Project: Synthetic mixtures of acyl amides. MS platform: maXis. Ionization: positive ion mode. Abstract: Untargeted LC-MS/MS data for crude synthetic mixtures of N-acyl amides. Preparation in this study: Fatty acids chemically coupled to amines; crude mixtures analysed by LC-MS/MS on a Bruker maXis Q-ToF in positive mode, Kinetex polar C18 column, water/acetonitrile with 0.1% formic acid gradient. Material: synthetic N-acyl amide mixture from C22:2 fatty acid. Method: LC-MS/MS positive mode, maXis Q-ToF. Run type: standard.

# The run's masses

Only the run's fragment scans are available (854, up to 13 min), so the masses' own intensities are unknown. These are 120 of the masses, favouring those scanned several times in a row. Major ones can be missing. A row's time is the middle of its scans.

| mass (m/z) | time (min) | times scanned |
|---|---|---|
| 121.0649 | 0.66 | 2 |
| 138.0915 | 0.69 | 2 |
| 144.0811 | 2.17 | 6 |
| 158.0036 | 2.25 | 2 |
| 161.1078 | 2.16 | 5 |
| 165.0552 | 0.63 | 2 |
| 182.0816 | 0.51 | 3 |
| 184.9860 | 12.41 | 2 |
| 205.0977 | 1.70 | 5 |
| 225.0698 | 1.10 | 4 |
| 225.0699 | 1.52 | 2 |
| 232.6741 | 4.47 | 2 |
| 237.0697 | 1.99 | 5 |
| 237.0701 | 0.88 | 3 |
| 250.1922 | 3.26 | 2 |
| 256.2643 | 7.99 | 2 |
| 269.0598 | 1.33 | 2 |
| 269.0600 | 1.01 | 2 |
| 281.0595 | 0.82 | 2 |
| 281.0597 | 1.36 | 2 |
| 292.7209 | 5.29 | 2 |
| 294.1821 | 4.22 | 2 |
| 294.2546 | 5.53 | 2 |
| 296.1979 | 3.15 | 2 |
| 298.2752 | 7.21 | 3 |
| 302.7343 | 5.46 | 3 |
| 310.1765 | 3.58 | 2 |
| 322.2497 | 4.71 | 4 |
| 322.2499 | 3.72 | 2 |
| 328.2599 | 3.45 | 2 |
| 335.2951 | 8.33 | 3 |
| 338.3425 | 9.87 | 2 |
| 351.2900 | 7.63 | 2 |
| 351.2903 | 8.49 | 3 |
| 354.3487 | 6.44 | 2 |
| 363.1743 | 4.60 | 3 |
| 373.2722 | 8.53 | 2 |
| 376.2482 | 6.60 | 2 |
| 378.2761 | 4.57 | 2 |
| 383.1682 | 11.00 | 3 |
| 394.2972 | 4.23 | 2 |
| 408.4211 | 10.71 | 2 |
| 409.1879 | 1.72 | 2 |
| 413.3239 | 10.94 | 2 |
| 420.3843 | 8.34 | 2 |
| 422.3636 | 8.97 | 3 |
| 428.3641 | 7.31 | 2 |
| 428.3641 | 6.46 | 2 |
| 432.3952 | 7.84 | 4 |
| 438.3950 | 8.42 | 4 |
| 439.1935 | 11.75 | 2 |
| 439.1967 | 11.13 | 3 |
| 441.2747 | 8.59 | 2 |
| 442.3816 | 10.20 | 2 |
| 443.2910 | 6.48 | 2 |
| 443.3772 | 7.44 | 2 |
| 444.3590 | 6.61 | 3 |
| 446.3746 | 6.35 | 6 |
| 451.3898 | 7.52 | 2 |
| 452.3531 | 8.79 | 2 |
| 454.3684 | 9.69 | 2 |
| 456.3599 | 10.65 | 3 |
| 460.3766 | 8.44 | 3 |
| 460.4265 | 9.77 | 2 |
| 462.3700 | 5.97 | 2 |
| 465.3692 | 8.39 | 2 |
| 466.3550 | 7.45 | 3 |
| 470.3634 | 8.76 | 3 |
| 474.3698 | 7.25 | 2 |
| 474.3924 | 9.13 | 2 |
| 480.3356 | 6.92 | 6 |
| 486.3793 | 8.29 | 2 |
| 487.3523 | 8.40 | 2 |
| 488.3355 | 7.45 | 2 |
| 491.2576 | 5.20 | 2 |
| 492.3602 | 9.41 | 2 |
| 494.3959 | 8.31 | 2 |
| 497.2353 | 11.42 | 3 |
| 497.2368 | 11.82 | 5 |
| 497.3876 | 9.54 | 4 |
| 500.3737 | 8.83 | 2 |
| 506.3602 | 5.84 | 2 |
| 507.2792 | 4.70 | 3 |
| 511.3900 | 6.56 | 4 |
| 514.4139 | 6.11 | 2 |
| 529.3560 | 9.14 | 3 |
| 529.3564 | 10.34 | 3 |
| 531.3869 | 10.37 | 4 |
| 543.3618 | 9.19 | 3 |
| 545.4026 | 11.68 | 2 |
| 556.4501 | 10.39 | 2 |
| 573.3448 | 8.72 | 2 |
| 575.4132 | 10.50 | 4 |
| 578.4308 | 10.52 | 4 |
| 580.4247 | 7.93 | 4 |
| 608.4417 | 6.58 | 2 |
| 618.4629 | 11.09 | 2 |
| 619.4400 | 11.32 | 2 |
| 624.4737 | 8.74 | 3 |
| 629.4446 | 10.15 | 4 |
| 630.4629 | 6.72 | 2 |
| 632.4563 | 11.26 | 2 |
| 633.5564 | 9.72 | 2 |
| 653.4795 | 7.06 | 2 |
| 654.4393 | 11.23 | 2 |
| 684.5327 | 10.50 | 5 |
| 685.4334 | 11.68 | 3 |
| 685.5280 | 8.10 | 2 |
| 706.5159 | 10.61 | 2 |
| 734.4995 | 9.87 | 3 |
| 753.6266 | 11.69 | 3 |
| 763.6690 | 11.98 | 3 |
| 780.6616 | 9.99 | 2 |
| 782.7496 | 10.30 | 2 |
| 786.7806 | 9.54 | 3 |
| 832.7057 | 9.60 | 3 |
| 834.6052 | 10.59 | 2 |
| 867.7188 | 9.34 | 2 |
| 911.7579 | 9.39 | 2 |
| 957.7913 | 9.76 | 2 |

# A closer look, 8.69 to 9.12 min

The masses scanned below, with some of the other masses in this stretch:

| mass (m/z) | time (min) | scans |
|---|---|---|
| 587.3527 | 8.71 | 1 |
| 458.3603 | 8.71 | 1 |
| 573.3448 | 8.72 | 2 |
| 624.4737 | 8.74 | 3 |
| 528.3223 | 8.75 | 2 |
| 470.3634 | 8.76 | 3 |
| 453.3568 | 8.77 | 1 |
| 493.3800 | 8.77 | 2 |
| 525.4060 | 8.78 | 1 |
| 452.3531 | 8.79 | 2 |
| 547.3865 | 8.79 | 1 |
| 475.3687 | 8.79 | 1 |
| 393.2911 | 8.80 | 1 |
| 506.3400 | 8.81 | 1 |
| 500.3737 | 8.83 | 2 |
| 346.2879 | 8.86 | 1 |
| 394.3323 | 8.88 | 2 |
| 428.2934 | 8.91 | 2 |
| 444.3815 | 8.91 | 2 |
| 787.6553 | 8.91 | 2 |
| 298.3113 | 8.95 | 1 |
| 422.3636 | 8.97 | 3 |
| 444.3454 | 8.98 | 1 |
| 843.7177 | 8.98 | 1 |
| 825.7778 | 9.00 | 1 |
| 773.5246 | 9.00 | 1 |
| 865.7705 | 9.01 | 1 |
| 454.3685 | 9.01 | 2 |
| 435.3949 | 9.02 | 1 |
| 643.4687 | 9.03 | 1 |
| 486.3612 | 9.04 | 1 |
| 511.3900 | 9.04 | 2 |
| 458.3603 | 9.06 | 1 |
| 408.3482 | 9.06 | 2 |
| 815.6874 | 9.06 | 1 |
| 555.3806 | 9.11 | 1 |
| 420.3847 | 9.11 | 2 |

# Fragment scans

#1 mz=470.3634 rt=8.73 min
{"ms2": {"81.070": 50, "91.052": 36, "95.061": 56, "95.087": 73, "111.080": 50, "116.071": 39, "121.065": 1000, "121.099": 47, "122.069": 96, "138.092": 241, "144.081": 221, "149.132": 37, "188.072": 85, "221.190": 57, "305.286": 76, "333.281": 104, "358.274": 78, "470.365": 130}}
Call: Ion formula C30H48NO3+; adduct and structure open. (p = 0.96).
Annotated peaks: 470.365 C30H48NO3+ (precursor); 358.274 C23H36NO2+ loss of C7H12O; 305.286 C21H37O+ loss of C9H11NO2; 221.190 C15H25O+; 188.072 C11H10NO2+; 138.092 C8H12NO+; 121.065 C8H9O+; 81.070 C6H9+

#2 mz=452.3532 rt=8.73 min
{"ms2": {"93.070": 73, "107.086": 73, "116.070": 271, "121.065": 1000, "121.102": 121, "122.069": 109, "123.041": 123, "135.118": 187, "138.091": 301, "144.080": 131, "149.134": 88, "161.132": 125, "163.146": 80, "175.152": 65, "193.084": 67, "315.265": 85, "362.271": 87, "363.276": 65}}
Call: Tentatively the lipid FA 22:4 amide of tyramine (C30H45NO2, [M+H]+). (p = 0.59).
Annotated peaks: 161.132 C12H17+; 149.134 C11H17+; 138.091 C8H12NO+; 135.118 C10H15+; 121.102 C9H13+; 121.065 C8H9O+; 116.070 C5H10NO2+; 107.086 C8H11+; 93.070 C7H9+

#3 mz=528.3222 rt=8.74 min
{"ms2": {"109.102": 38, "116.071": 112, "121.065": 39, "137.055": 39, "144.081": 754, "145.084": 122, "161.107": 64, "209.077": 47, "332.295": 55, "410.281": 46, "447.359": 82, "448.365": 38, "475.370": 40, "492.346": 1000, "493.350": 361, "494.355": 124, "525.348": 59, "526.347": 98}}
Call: Precursor loses HCl to 492.346. Small ions: 161.107 C10H13N2+, 116.071 C5H10NO2+. No formula scored well. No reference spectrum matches.

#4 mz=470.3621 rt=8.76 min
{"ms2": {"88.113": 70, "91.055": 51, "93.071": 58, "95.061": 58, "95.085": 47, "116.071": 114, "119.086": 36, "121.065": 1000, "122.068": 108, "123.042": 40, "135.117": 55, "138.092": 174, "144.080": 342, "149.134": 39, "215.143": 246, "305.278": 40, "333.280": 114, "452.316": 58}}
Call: Small ions: 138.092 C8H12NO+, 135.117 C10H15+, 121.065 C8H9O+, 116.071 C5H10NO2+, 95.061 C5H7N2+, 93.071 C7H9+. No formula scored well. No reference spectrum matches.

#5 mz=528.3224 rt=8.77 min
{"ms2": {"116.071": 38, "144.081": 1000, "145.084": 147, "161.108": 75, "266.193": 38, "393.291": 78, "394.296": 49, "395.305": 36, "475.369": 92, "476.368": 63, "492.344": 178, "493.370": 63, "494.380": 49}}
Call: Precursor loses HCl to 492.344. Small ions: 161.108 C10H13N2+. No formula scored well. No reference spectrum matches.

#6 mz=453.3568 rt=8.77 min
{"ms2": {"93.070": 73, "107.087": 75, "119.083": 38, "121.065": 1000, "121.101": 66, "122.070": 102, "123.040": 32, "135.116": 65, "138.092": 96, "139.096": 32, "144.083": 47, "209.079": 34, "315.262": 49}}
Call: Ion formula C30H46NO2+; adduct and structure open. The selected precursor is its M+1 isotope peak. (p = 0.94)

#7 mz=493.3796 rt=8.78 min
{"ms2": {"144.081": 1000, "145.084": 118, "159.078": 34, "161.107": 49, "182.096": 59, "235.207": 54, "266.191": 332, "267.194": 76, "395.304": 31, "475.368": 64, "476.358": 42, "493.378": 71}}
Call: Likely formula C32H48N2O2 ([M+H]+, ion C32H49N2O2+). (p = 0.91).
Annotated peaks: 493.378 C32H49N2O2+ (precursor); 475.368 C32H47N2O+ loss of H2O; 266.191 C19H24N+; 235.207 C16H27O+; 182.096 C13H12N+; 161.107 C10H13N2+
Candidates for C32H48N2O2 [M+H]+, with the chance of each: CCCCCc1oc(CCCCCCCCCCC(=O)NCCc2c[nH]c3ccccc23)c(C)c1C (in silico) (0.10); something else (0.90)

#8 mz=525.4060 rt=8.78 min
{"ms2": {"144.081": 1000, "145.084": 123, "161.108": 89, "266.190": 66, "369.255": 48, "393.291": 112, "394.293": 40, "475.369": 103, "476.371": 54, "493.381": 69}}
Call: Tentative composition C33H53N2O3+. (p = 0.64).
Annotated peaks: 493.381 C32H49N2O2+ loss of CH4O; 475.369 C32H47N2O+; 393.291 C26H37N2O+ loss of C7H16O2; 369.255 C23H33N2O2+ loss of C10H20O; 266.190 C19H24N+; 161.108 C10H13N2+

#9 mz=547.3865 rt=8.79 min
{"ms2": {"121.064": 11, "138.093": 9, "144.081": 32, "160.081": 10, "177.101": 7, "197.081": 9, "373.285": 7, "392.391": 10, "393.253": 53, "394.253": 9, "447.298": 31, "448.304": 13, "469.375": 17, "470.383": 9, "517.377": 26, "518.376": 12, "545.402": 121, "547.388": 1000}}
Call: Precursor loses CH2O to 517.377. No formula scored well. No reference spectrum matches.

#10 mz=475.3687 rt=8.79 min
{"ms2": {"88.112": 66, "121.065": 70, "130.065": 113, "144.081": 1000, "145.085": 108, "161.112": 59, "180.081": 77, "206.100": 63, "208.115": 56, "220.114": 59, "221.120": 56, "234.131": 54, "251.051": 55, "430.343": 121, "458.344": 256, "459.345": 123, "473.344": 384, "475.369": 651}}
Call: Comes out with scan 7, and together they fit one molecule, C32H48N2O2, as [M+H]+ there and [M+H-H2O]+ here. So this ion is probably C32H47N2O+.
Annotated peaks: 475.369 C32H47N2O+ (precursor); 458.344 C32H44NO+ loss of NH3; 180.081 C13H10N+; 130.065 C9H8N+; 121.065 C8H9O+; 88.112 C5H14N+

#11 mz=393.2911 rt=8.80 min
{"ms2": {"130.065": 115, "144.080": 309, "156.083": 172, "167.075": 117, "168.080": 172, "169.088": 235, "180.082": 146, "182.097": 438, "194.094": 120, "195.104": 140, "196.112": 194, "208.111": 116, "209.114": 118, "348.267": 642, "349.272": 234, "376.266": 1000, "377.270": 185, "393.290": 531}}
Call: Small ions: 130.065 C9H8N+. No formula scored well. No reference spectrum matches.

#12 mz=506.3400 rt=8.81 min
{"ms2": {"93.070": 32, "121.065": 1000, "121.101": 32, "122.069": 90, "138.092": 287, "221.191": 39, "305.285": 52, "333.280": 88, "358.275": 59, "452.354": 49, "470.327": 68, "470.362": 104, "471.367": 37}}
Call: Precursor loses HCl to 470.362. Small ions: 138.092 C8H12NO+, 121.065 C8H9O+. No formula scored well. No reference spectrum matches.

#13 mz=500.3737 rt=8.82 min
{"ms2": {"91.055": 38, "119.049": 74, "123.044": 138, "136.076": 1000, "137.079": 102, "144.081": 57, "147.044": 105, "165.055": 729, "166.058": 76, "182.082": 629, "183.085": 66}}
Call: Ion formula C31H50NO4+; adduct and structure open. (p = 0.99).
Annotated peaks: 182.082 C9H12NO3+; 165.055 C9H9O3+; 147.044 C9H7O2+; 136.076 C8H10NO+; 123.044 C7H7O2+; 119.049 C8H7O+

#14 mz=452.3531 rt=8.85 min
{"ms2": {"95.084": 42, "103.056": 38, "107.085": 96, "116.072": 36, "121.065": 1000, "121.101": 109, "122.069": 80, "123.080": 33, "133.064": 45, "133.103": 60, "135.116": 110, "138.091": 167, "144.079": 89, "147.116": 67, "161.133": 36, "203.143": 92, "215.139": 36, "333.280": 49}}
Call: Tentatively the lipid FA 22:4 amide of tyramine (C30H45NO2, [M+H]+). A better scan would help confirm this. (p = 0.55).
Annotated peaks: 333.280 C22H37O2+ loss of C8H9N; 203.143 C14H19O+; 138.091 C8H12NO+; 121.101 C9H13+; 121.065 C8H9O+; 107.085 C8H11+

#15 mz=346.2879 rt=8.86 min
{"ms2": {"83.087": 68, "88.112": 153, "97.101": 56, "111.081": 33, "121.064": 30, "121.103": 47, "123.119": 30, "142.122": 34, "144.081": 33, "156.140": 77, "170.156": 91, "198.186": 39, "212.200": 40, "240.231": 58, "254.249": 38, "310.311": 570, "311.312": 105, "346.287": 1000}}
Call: Tentative composition C20H41ClNO+. (p = 0.62).
Annotated peaks: 346.287 C20H41ClNO+ (precursor); 310.311 C20H40NO+ loss of HCl; 254.249 C16H32NO+ loss of C4H9Cl; 198.186 C12H24NO+ loss of C8H17Cl; 142.122 C8H16NO+; 111.081 C7H11O+; 97.101 C7H13+; 88.112 C5H14N+

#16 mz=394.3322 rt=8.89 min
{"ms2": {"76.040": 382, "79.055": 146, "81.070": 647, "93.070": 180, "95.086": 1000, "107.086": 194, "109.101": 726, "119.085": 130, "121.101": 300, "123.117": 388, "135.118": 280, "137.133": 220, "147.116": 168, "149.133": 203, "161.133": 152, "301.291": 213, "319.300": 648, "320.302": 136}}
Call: [M+H]+ of FA 22:2 amide of glycine, C24H43NO3; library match, given at the level the spectrum supports.
Annotated peaks: 319.300 C22H39O+ loss of C2H5NO2; 301.291 C22H37+ loss of C2H7NO3; 161.133 C12H17+; 149.133 C11H17+; 147.116 C11H15+; 137.133 C10H17+; 135.118 C10H15+; 123.117 C9H15+; 121.101 C9H13+; 119.085 C9H11+; 109.101 C8H13+; 107.086 C8H11+; 95.086 C7H11+; 93.070 C7H9+; 81.070 C6H9+; 79.055 C6H7+; 76.040 C2H6NO2+

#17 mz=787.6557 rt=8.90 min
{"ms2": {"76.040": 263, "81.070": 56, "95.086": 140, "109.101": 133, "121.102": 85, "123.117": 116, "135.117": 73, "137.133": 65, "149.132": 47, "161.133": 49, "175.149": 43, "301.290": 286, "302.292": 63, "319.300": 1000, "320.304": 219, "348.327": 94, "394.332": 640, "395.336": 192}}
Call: Comes out with scan 16, and the two masses fit one molecule, C24H43NO3, as [M+H]+ there and [2M+H]+ here. That would make the ion C48H87N2O6+.
Annotated peaks: 394.332 C24H44NO3+; 348.327 C23H42NO+; 319.300 C22H39O+; 301.290 C22H37+; 161.133 C12H17+; 149.132 C11H17+; 137.133 C10H17+; 135.117 C10H15+; 123.117 C9H15+; 121.102 C9H13+; 109.101 C8H13+; 95.086 C7H11+; 81.070 C6H9+; 76.040 C2H6NO2+

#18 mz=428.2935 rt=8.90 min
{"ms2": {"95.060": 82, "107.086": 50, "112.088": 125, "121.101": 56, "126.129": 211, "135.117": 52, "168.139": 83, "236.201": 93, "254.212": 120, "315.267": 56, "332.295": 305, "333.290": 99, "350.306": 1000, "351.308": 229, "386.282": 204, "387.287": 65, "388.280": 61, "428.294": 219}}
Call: Precursor loses C2H2O to 386.282. Small ions: 168.139 C10H18NO+, 135.117 C10H15+, 121.101 C9H13+, 107.086 C8H11+, 95.060 C5H7N2+. Ranked ion formulas (unconfirmed): C23H43NO4P+ 0.12. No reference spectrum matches.

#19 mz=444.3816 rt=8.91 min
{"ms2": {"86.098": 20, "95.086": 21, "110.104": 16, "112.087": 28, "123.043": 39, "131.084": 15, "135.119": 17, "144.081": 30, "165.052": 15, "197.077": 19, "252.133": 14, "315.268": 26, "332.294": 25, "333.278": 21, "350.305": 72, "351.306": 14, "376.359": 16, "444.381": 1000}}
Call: Small ions: 112.087 C5H10N3+. No formula scored well. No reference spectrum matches.

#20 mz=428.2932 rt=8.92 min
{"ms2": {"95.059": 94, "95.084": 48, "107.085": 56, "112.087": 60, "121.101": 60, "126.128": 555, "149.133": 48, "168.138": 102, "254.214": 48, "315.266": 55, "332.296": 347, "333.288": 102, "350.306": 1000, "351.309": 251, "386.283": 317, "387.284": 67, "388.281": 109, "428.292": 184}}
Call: Precursor loses C2H2O to 386.283. Small ions: 126.128 C8H16N+, 121.101 C9H13+, 112.087 C5H10N3+, 107.085 C8H11+. Ranked ion formulas (unconfirmed): C23H43NO4P+ 0.21. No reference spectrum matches.

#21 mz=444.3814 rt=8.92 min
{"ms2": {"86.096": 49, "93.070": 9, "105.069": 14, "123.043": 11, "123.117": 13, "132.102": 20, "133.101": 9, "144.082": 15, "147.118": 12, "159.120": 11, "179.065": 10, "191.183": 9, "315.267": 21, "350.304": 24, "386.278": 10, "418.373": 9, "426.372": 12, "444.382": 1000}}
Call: Precursor loses H2O to 426.372. Small ions: 147.118 C11H15+, 132.102 C6H14NO2+, 123.117 C9H15+, 93.070 C7H9+, 86.096 C5H12N+. No formula scored well. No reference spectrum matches.

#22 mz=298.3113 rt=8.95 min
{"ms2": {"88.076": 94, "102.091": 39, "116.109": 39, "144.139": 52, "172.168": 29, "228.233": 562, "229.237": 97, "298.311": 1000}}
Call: Likely formula C19H39NO ([M+H]+, ion C19H40NO+). (p = 0.99).
Annotated peaks: 298.311 C19H40NO+ (precursor); 228.233 C14H30NO+ loss of C5H10; 144.139 C8H18NO+ loss of C11H22; 102.091 C5H12NO+ loss of C14H28; 88.076 C4H10NO+
Candidates for C19H39NO [M+H]+, with the chance of each: amylamine-C14:0, CCCCCCCCCCCCCC(=O)NCCCCC (0.18); CCCCCCCCCCCCCC(=O)NCC(C)CC (in silico) (0.10); 3-methylbutan-1-amine tetradecanoyl chloride, CCCCCCCCCCCCCC(=O)NCCC(C)C (0.04); something else (0.68)

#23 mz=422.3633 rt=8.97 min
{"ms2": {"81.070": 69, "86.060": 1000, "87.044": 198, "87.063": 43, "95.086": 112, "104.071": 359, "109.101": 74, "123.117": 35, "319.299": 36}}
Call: Ion formula C26H48NO3+; adduct and structure open. (p = 0.99).
Annotated peaks: 109.101 C8H13+; 104.071 C4H10NO2+; 95.086 C7H11+; 87.044 C4H7O2+; 86.060 C4H8NO+; 81.070 C6H9+

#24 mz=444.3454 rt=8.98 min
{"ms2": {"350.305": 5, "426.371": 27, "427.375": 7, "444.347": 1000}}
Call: Ion formula C26H47NNaO3+; adduct and structure open. Another ion of the same compound would help confirm this.

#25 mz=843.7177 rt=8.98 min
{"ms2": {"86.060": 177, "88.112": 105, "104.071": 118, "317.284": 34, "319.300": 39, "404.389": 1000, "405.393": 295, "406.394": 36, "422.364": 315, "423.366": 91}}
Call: Small ions: 104.071 C4H10NO2+, 88.112 C5H14N+, 86.060 C4H8NO+. No formula scored well. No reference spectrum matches.

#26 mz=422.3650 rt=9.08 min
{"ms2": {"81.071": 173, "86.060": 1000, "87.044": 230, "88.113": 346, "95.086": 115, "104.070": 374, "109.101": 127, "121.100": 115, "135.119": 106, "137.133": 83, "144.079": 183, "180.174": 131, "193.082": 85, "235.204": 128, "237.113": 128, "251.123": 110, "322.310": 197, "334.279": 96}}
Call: Tentative composition C26H48NO3+. (p = 0.88).
Annotated peaks: 322.310 C21H40NO+ loss of C5H8O2; 137.133 C10H17+; 109.101 C8H13+; 104.070 C4H10NO2+; 95.086 C7H11+; 88.113 C5H14N+; 87.044 C4H7O2+; 86.060 C4H8NO+; 81.071 C6H9+

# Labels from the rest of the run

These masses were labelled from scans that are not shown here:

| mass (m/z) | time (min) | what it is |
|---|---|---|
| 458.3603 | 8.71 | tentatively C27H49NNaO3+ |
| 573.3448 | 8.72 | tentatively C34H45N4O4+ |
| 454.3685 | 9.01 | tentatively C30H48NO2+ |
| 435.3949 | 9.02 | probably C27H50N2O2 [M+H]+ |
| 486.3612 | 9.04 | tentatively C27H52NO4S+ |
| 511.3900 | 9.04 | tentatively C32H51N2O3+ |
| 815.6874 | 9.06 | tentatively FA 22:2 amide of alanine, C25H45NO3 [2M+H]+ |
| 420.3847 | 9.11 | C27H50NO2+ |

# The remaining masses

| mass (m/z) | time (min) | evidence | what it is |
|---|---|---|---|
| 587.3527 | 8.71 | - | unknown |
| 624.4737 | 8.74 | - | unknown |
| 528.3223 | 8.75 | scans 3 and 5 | unknown |
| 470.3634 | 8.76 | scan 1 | C30H48NO3+ |
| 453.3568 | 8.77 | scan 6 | perhaps an isotope peak of C30H46NO2+ |
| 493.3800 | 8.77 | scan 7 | probably C32H48N2O2 [M+H]+ |
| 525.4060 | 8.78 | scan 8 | tentatively C33H53N2O3+ |
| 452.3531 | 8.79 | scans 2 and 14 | tentatively FA 22:4 amide of tyramine, C30H45NO2 [M+H]+ |
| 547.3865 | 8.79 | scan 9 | unknown |
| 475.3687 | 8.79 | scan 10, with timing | probably [M+H-H2O]+ of the molecule that gives 493.3800 (C32H48N2O2) |
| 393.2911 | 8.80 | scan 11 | unknown |
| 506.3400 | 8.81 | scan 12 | unknown |
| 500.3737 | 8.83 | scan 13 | C31H50NO4+ |
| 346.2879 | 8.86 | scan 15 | tentatively C20H41ClNO+ |
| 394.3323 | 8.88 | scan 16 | putatively FA 22:2 amide of glycine, C24H43NO3 [M+H]+ |
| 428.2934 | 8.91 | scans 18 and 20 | unknown |
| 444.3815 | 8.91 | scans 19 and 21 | unknown |
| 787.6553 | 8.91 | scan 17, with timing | probably [2M+H]+ of the molecule that gives 394.3323 (putatively FA 22:2 amide of glycine) |
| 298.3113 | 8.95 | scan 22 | probably C19H39NO [M+H]+ |
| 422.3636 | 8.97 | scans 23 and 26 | C26H48NO3+ |
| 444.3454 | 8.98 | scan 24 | probably C26H47NNaO3+ |
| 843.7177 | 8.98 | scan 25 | unknown |
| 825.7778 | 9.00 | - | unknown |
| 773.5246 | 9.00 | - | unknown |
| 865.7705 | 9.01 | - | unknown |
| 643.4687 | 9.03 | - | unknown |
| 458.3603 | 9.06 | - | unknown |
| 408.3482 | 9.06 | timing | probably [M+H]+ of the molecule that gives 815.6874 (tentatively FA 22:2 amide of alanine) |
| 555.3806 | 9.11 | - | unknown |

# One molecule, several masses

- At 8.77 min, 2 masses probably come from one molecule, C32H48N2O2: 493.3800 [M+H]+ and 475.3687 [M+H-H2O]+.
- At 8.88 min, 2 masses probably come from one molecule, putatively FA 22:2 amide of glycine (C24H43NO3): 394.3323 [M+H]+ and 787.6553 [2M+H]+.
- At 9.06 min, 2 masses probably come from one molecule, tentatively FA 22:2 amide of alanine (C25H45NO3): 815.6874 [2M+H]+ and 408.3482 [M+H]+.